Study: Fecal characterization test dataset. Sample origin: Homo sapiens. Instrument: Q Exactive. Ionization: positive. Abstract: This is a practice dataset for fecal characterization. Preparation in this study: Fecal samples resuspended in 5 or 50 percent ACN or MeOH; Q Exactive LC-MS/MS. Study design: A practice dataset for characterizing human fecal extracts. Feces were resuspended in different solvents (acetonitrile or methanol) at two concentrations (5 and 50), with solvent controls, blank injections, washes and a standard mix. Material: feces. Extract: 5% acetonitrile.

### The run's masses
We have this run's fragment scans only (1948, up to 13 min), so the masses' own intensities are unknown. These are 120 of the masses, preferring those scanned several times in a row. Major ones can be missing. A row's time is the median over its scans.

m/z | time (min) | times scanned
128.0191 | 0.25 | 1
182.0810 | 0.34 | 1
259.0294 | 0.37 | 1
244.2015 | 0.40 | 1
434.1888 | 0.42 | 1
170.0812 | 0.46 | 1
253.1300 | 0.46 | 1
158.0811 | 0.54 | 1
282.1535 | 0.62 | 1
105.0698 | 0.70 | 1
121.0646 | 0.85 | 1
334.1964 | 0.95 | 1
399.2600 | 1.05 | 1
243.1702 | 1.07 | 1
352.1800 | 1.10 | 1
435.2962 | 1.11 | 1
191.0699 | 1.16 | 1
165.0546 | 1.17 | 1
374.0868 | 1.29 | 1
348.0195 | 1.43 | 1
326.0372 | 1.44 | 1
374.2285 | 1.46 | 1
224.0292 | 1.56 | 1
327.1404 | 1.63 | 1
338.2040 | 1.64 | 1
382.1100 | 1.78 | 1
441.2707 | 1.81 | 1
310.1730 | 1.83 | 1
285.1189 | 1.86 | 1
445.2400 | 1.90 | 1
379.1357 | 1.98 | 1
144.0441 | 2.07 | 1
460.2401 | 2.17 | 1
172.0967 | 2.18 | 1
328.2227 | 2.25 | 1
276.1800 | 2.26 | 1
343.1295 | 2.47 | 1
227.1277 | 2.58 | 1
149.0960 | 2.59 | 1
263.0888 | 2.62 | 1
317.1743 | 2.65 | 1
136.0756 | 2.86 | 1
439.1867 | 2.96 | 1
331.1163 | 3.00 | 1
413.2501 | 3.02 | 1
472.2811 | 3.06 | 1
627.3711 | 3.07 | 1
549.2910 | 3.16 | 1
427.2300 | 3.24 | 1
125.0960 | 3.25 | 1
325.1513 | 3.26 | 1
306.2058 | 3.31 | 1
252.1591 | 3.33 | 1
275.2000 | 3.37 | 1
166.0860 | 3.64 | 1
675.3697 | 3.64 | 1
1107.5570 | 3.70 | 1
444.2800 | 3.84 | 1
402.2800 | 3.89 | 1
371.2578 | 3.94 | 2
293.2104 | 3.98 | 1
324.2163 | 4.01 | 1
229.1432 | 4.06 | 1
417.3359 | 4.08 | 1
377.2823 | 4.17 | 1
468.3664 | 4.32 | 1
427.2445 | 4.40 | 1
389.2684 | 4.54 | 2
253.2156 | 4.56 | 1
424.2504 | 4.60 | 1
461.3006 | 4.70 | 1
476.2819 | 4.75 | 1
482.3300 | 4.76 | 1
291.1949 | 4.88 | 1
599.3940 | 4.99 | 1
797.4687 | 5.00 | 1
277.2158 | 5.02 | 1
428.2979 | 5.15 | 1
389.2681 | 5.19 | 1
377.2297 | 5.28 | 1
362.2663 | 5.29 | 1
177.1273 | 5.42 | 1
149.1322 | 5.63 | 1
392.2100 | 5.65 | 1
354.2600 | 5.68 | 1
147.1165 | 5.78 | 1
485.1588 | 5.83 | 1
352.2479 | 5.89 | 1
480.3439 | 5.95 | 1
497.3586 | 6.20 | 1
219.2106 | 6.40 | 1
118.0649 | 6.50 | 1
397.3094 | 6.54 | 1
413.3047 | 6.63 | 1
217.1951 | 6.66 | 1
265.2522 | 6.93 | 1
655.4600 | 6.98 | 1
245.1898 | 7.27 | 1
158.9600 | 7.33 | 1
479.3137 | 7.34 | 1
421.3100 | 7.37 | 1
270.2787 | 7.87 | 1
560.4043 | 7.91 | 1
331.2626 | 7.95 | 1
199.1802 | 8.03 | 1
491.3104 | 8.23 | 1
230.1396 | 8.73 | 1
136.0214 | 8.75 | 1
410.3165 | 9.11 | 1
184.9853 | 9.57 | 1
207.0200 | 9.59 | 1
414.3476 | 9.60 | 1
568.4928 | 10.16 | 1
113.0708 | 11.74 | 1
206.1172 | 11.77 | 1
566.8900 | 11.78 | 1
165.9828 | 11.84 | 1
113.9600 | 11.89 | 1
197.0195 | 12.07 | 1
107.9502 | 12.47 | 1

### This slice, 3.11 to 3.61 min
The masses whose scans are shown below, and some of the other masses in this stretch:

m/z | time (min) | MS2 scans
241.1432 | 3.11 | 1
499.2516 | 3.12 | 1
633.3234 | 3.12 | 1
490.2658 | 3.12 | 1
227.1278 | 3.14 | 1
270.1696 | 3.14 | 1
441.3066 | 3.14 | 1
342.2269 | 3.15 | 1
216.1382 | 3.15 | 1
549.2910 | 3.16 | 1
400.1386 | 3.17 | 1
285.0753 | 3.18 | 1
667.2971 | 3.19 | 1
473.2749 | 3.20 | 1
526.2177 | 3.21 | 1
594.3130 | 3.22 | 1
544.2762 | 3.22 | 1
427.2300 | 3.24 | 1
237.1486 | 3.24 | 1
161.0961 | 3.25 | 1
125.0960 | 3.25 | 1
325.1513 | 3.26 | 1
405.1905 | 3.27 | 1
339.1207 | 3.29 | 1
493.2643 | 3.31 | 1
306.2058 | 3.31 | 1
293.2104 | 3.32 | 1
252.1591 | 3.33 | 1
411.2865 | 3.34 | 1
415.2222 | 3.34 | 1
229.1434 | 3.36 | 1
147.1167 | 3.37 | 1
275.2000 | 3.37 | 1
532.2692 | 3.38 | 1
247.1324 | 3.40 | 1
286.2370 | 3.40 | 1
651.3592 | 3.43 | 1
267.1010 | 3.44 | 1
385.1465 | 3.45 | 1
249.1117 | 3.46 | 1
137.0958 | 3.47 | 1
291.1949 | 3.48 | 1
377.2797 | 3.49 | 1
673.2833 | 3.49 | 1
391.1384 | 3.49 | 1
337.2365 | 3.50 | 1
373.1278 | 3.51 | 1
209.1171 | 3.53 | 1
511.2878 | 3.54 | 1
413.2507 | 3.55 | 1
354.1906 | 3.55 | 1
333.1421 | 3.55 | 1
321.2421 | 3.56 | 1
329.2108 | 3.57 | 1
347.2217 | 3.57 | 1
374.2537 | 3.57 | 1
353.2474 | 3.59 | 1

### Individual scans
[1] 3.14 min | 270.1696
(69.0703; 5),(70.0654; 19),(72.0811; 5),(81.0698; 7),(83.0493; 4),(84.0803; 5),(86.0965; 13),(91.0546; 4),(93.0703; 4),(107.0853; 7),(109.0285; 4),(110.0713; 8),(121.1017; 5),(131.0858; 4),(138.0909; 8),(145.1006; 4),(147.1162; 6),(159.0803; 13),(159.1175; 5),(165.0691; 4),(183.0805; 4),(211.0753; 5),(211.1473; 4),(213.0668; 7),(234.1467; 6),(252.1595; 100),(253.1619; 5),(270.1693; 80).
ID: Assigned ions: 252.1595 C14H22NO3+, 159.0803 C11H11O+, 138.0909 C8H12NO+, 107.0853 C8H11+, 86.0965 C5H12N+, 70.0654 C4H8N+. Composition C14H24NO4+; not identified further.

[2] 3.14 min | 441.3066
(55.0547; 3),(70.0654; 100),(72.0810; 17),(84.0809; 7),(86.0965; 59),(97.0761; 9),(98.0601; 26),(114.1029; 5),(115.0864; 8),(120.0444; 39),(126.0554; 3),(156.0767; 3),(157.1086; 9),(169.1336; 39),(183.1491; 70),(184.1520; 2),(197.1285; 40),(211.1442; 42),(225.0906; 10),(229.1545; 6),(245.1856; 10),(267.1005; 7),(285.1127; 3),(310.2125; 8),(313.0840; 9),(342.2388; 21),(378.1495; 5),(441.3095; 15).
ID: Assigned ions: 183.1491 C10H19N2O+, 70.0654 C4H8N+. Ion C22H41N4O5+, likely [M+H]+ of C22H40N4O5; structure open.

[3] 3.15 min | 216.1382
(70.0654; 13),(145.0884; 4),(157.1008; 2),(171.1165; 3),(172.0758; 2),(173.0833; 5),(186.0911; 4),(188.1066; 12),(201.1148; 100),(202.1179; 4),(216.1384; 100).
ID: Composition C14H18NO+; not identified further.

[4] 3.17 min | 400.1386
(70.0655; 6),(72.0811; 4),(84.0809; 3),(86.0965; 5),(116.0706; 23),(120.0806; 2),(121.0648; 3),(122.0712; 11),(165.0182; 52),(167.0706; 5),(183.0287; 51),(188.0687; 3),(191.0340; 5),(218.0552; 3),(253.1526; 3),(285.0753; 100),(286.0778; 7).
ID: Ion C21H22NO7+, likely [M+H]+ of C21H21NO7; structure open. Likely class: Flavonoids.
Candidates for C21H21NO7 [M+H]+, with the chance of each: O=C1CC(c2ccc(O)cc2)Oc2cc(O)c(CN3CCCC3C(=O)O)c(O)c21 (in silico) (0.15); not listed (0.85)

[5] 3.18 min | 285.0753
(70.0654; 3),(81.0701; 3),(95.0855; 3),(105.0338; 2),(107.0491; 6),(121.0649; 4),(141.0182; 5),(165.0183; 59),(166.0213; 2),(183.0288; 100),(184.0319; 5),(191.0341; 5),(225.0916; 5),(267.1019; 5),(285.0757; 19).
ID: Assigned ions: 183.0288 C8H7O5+, 165.0183 C8H5O4+, 141.0182 C6H5O4+, 107.0491 C7H7O+. Composition C16H13O5+; not identified further.

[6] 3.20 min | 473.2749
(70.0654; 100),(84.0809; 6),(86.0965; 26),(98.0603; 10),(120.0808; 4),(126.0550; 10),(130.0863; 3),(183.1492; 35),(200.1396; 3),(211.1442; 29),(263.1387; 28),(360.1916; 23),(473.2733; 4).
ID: Assigned product ions: 211.1442 C11H19N2O2+, 183.1492 C10H19N2O+, 70.0654 C4H8N+. Ion C25H37N4O5+, likely [M+H]+ of C25H36N4O5; structure open. Likely class: Polypeptides.
Candidates for C25H36N4O5 [M+H]+, with the chance of each: CCC(C)C(N)C(=O)N1CCCC1C(=O)N1CCCC1C(=O)NC(Cc1ccccc1)C(=O)O (in silico) (0.12); CC(C)CC(N)C(=O)N1CCCC1C(=O)N1CCCC1C(=O)NC(Cc1ccccc1)C(=O)O (in silico) (0.06); not listed (0.82)

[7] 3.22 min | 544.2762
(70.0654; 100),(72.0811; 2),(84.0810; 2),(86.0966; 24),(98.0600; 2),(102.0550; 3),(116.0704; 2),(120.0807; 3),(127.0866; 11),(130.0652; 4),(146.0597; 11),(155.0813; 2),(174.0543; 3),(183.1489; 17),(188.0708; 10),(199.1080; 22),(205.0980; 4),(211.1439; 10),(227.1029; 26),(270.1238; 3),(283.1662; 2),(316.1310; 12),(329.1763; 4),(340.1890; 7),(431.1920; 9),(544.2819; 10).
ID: Peaks explained: 227.1029 C10H15N2O4+, 70.0654 C4H8N+. Ion C27H38N5O7+, likely [M+H]+ of C27H37N5O7; structure open. Likely class: Polypeptides.
Candidates for C27H37N5O7 [M+H]+, with the chance of each: CC(C)CC(N)C(=O)N1CCCC1C(=O)NC(CCC(=O)O)C(=O)NC(Cc1c[nH]c2ccccc12)C(=O)O (in silico) (0.09); CCC(C)C(N)C(=O)N1CCCC1C(=O)NC(CCC(=O)O)C(=O)NC(Cc1c[nH]c2ccccc12)C(=O)O (in silico) (0.06); not listed (0.85)

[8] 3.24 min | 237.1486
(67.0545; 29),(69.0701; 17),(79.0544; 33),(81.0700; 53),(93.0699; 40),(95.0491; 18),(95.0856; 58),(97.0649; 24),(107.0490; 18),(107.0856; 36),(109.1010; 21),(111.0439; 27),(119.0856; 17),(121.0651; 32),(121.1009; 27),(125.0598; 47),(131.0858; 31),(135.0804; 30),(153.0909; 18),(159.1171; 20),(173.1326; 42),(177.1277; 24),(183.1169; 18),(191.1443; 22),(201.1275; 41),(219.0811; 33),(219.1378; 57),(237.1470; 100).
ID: Peaks explained: 219.1378 C14H19O2+, 125.0598 C7H9O2+, 95.0856 C7H11+, 81.0700 C6H9+. Composition C14H21O3+; not identified further.

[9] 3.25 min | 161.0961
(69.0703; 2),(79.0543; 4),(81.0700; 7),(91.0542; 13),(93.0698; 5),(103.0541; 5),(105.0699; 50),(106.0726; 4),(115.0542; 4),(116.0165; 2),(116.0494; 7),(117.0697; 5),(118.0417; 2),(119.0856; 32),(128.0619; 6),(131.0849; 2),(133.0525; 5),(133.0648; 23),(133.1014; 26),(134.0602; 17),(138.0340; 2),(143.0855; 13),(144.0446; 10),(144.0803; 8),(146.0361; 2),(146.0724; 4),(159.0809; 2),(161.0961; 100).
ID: Peaks explained: 133.1014 C10H13+, 119.0856 C9H11+, 105.0699 C8H9+. Composition C11H13O+; not identified further.

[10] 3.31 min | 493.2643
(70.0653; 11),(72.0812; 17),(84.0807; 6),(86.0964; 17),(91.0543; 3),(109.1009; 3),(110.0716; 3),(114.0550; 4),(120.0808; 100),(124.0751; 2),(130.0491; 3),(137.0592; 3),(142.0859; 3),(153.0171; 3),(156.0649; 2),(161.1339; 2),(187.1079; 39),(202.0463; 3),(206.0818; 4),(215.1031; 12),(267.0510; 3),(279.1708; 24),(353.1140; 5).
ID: Peaks explained: 279.1708 C15H23N2O3+, 187.1079 C8H15N2O3+, 120.0808 C8H10N+. Ion C24H37N4O7+, likely [M+H]+ of C24H36N4O7; structure open. Likely class: Polypeptides.

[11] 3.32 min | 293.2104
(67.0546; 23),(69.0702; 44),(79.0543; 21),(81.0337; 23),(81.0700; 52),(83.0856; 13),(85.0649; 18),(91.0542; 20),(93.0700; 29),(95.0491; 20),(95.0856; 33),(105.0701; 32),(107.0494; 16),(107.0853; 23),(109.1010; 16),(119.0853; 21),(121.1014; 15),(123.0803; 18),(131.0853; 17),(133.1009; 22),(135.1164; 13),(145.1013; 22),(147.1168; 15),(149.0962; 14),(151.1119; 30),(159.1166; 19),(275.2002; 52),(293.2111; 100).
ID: Fragment formulas: 275.2002 C18H27O2+, 151.1119 C10H15O+, 105.0701 C8H9+, 95.0856 C7H11+, 81.0700 C6H9+, 69.0702 C5H9+. C18H32O5, seen as [M+H-2H2O]+: FA 18:2;O3. Class: fatty acid.

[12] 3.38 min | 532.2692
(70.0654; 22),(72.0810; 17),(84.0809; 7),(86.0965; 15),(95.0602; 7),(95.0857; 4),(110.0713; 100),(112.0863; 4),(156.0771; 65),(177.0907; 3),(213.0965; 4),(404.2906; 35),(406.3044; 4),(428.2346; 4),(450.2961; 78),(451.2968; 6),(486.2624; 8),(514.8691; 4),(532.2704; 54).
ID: By mass alone: 110.0713 C5H8N3+, 95.0602 C5H7N2+, 86.0965 C5H12N+, 72.0810 C4H10N+, 70.0654 C4H8N+. Ranked ion formulas (unconfirmed): C24H42N3O8S+ 0.12.

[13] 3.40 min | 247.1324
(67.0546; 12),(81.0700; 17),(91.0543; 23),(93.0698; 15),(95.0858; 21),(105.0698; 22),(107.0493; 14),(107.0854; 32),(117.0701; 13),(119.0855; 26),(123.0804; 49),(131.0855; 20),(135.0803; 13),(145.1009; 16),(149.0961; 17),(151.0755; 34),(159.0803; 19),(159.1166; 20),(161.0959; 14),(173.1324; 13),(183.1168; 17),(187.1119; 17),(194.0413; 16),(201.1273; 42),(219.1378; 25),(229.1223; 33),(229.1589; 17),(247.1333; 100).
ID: Assigned product ions: 201.1273 C14H17O+, 123.0804 C8H11O+. Composition C15H19O3+; not identified further.

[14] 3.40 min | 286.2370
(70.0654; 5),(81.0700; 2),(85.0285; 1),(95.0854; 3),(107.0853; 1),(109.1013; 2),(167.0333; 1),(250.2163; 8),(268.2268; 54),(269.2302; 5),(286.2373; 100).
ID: Fragment formulas: 268.2268 C16H30NO2+, 250.2163 C16H28NO+, 95.0854 C7H11+, 70.0654 C4H8N+. Ion C16H32NO3+, likely [M+H]+ of C16H31NO3; structure open.
Candidates for C16H31NO3 [M+H]+, with the chance of each: CC1NC(CCCCCCCCCC(=O)O)CCC1O (in silico) (0.14); not listed (0.86)

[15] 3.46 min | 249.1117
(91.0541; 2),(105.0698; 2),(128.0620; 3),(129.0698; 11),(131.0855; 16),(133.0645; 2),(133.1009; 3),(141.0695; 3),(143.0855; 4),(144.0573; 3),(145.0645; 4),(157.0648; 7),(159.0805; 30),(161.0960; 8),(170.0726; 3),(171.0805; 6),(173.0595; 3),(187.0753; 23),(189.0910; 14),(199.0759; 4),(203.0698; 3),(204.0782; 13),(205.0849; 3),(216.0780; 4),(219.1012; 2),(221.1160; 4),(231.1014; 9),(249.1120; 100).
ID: Assigned ions: 189.0910 C12H13O2+, 187.0753 C12H11O2+, 159.0805 C11H11O+, 131.0855 C10H11+. Level 3: related to the [M+H-H2O]+ ion of 1-[3-hydroxy-2-(2-hydroxypropan-2-yl)-2,3-dihydro-1-benzofuran-5-yl]ethanone, CC(=O)c1ccc2c(c1)C(O)C(C(C)(C)O)O2, with +CH2O (+30.0106 Da). (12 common, 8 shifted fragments) That gives C14H17O4+. Treat the relationship as a lead only.

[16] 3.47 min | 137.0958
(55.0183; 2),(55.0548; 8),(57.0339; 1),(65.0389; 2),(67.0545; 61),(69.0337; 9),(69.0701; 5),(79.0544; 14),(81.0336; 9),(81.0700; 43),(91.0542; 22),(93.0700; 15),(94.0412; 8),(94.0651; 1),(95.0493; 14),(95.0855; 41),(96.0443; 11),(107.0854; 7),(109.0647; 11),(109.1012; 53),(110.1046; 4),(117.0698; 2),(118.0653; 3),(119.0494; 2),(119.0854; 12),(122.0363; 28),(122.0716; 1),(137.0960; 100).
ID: Assigned ions: 109.1012 C8H13+, 95.0855 C7H11+, 81.0700 C6H9+, 67.0545 C5H7+. Composition C9H13O+; not identified further.

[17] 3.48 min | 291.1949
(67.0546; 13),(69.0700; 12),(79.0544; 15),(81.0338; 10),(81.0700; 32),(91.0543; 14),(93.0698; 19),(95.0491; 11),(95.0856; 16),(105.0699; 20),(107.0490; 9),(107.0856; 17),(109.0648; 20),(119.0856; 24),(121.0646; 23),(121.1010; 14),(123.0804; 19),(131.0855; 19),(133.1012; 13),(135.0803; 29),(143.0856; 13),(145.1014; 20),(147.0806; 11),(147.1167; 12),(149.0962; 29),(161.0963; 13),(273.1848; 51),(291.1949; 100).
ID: Assigned product ions: 273.1848 C18H25O2+, 149.0962 C10H13O+, 81.0700 C6H9+. Composition C18H27O3+; not identified further.

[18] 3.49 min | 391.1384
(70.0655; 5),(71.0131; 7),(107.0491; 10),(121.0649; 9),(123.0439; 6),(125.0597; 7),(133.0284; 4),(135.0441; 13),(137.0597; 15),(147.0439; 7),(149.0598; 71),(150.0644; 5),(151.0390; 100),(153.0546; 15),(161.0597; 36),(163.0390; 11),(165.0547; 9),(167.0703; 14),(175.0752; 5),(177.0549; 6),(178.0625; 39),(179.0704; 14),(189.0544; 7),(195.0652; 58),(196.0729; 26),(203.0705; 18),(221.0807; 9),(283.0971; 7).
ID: Assigned ions: 195.0652 C10H11O4+, 151.0390 C8H7O3+, 149.0598 C9H9O2+. Composition C20H23O8+; not identified further.

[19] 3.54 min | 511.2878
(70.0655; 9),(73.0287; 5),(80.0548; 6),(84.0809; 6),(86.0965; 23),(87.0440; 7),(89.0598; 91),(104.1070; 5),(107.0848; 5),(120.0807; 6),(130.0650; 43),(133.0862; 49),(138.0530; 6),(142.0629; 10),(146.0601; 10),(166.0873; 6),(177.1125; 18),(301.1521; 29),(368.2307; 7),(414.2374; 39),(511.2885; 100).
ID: Ion C26H40N4NaO5+, likely [M+Na]+ of C26H40N4O5; structure open. Likely class: Polypeptides. This scan alone may not settle the call.

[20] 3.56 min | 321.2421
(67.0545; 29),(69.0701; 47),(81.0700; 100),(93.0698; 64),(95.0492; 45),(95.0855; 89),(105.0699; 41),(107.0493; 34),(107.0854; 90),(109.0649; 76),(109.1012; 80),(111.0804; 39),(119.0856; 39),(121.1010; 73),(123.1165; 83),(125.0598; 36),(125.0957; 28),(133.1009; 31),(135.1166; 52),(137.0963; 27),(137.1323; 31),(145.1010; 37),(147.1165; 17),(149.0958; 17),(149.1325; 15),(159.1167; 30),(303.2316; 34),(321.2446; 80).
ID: Peaks explained: 123.1165 C9H15+, 107.0854 C8H11+, 95.0855 C7H11+, 81.0700 C6H9+. Formula C20H32O3, ion [M+H]+. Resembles 5-(1,2,4a,5-tetramethyl-7-oxo-3,4,8,8a-tetrahydro-2H-naphthalen-1-yl)-3-methylpentanoic acid (CC1=CC(=O)CC2C1(C)CCC(C)C2(C)CCC(C)CC(=O)O) but not peak for peak; possibly an isomer. Compound class: Lipids and lipid-like molecules > Prenol lipids.

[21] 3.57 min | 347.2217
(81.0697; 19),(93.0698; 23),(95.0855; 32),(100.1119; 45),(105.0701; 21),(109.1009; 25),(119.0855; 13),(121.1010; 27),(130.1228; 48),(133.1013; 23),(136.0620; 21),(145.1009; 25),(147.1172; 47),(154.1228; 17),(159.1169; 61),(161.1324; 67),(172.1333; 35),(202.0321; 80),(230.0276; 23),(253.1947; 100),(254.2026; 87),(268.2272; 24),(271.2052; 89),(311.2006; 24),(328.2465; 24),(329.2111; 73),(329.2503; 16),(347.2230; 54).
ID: Fragment formulas: 329.2111 C21H29O3+, 271.2052 C19H27O+, 253.1947 C19H25+, 161.1324 C12H17+. Composition C21H31O4+; not identified further. Likely class: Steroids and steroid derivatives.

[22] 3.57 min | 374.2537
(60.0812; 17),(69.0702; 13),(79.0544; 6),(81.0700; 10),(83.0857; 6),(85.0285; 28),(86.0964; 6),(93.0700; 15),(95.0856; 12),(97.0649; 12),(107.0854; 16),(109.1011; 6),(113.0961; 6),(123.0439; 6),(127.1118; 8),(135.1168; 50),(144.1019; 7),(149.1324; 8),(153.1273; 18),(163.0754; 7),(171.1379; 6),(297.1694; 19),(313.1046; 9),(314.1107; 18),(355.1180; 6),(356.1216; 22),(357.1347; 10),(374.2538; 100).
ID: Fragment formulas: 297.1694 C16H25O5+, 135.1168 C10H15+, 85.0285 C4H5O2+. Level 3: CAR 12:1;O2 | C19H35NO6 | [M+H]+.

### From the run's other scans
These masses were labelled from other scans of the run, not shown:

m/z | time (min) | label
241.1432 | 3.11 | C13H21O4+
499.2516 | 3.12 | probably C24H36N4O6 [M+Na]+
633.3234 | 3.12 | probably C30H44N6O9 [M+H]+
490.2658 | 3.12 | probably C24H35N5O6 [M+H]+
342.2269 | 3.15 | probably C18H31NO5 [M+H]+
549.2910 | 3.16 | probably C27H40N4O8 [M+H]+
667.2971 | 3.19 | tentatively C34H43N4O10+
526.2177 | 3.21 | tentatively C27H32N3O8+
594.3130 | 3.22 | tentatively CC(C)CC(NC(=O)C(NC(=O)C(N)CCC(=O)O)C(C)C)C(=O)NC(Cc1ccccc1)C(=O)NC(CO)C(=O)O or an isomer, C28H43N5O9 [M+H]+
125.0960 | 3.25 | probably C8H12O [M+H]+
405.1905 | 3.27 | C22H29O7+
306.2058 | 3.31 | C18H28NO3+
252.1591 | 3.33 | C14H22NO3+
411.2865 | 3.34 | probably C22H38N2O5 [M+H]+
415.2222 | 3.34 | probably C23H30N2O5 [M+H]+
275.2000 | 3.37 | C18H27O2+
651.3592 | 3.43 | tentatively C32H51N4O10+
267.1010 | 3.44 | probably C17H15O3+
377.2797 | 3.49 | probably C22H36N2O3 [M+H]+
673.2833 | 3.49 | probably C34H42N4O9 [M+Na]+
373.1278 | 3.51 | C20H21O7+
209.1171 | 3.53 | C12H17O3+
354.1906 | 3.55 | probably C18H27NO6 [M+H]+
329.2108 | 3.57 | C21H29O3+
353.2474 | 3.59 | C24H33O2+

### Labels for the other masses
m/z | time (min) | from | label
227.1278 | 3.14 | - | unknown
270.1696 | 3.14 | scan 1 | C14H24NO4+
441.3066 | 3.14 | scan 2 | probably C22H40N4O5 [M+H]+
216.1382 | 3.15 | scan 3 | C14H18NO+
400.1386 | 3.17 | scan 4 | probably C21H21NO7 [M+H]+
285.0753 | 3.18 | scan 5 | C16H13O5+
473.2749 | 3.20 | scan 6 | probably C25H36N4O5 [M+H]+
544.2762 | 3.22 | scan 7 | probably C27H37N5O7 [M+H]+
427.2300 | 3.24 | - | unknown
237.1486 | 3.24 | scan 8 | C14H21O3+
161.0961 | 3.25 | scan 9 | C11H13O+
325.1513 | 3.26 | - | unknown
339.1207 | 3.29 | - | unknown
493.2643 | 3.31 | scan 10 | probably C24H36N4O7 [M+H]+
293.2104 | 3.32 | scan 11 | putatively FA 18:2;O3, C18H32O5 [M+H-2H2O]+
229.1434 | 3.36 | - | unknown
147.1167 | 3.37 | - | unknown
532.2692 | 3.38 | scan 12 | unknown
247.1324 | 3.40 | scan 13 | C15H19O3+
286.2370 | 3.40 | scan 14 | probably C16H31NO3 [M+H]+
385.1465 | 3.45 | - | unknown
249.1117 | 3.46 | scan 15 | C14H17O4+
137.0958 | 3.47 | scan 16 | C9H13O+
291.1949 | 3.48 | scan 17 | C18H27O3+
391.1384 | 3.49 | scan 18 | C20H23O8+
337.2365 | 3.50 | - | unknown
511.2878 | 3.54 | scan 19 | probably C26H40N4O5 [M+Na]+
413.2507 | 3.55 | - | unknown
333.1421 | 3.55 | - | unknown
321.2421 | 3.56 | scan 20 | tentatively 5-(1,2,4a,5-tetramethyl-7-oxo-3,4,8,8a-tetrahydro-2H-naphthalen-1-yl)-3-methylpentanoic acid or an isomer, C20H32O3 [M+H]+
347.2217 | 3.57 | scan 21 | C21H31O4+
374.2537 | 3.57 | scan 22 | CAR 12:1;O2, C19H35NO6 [M+H]+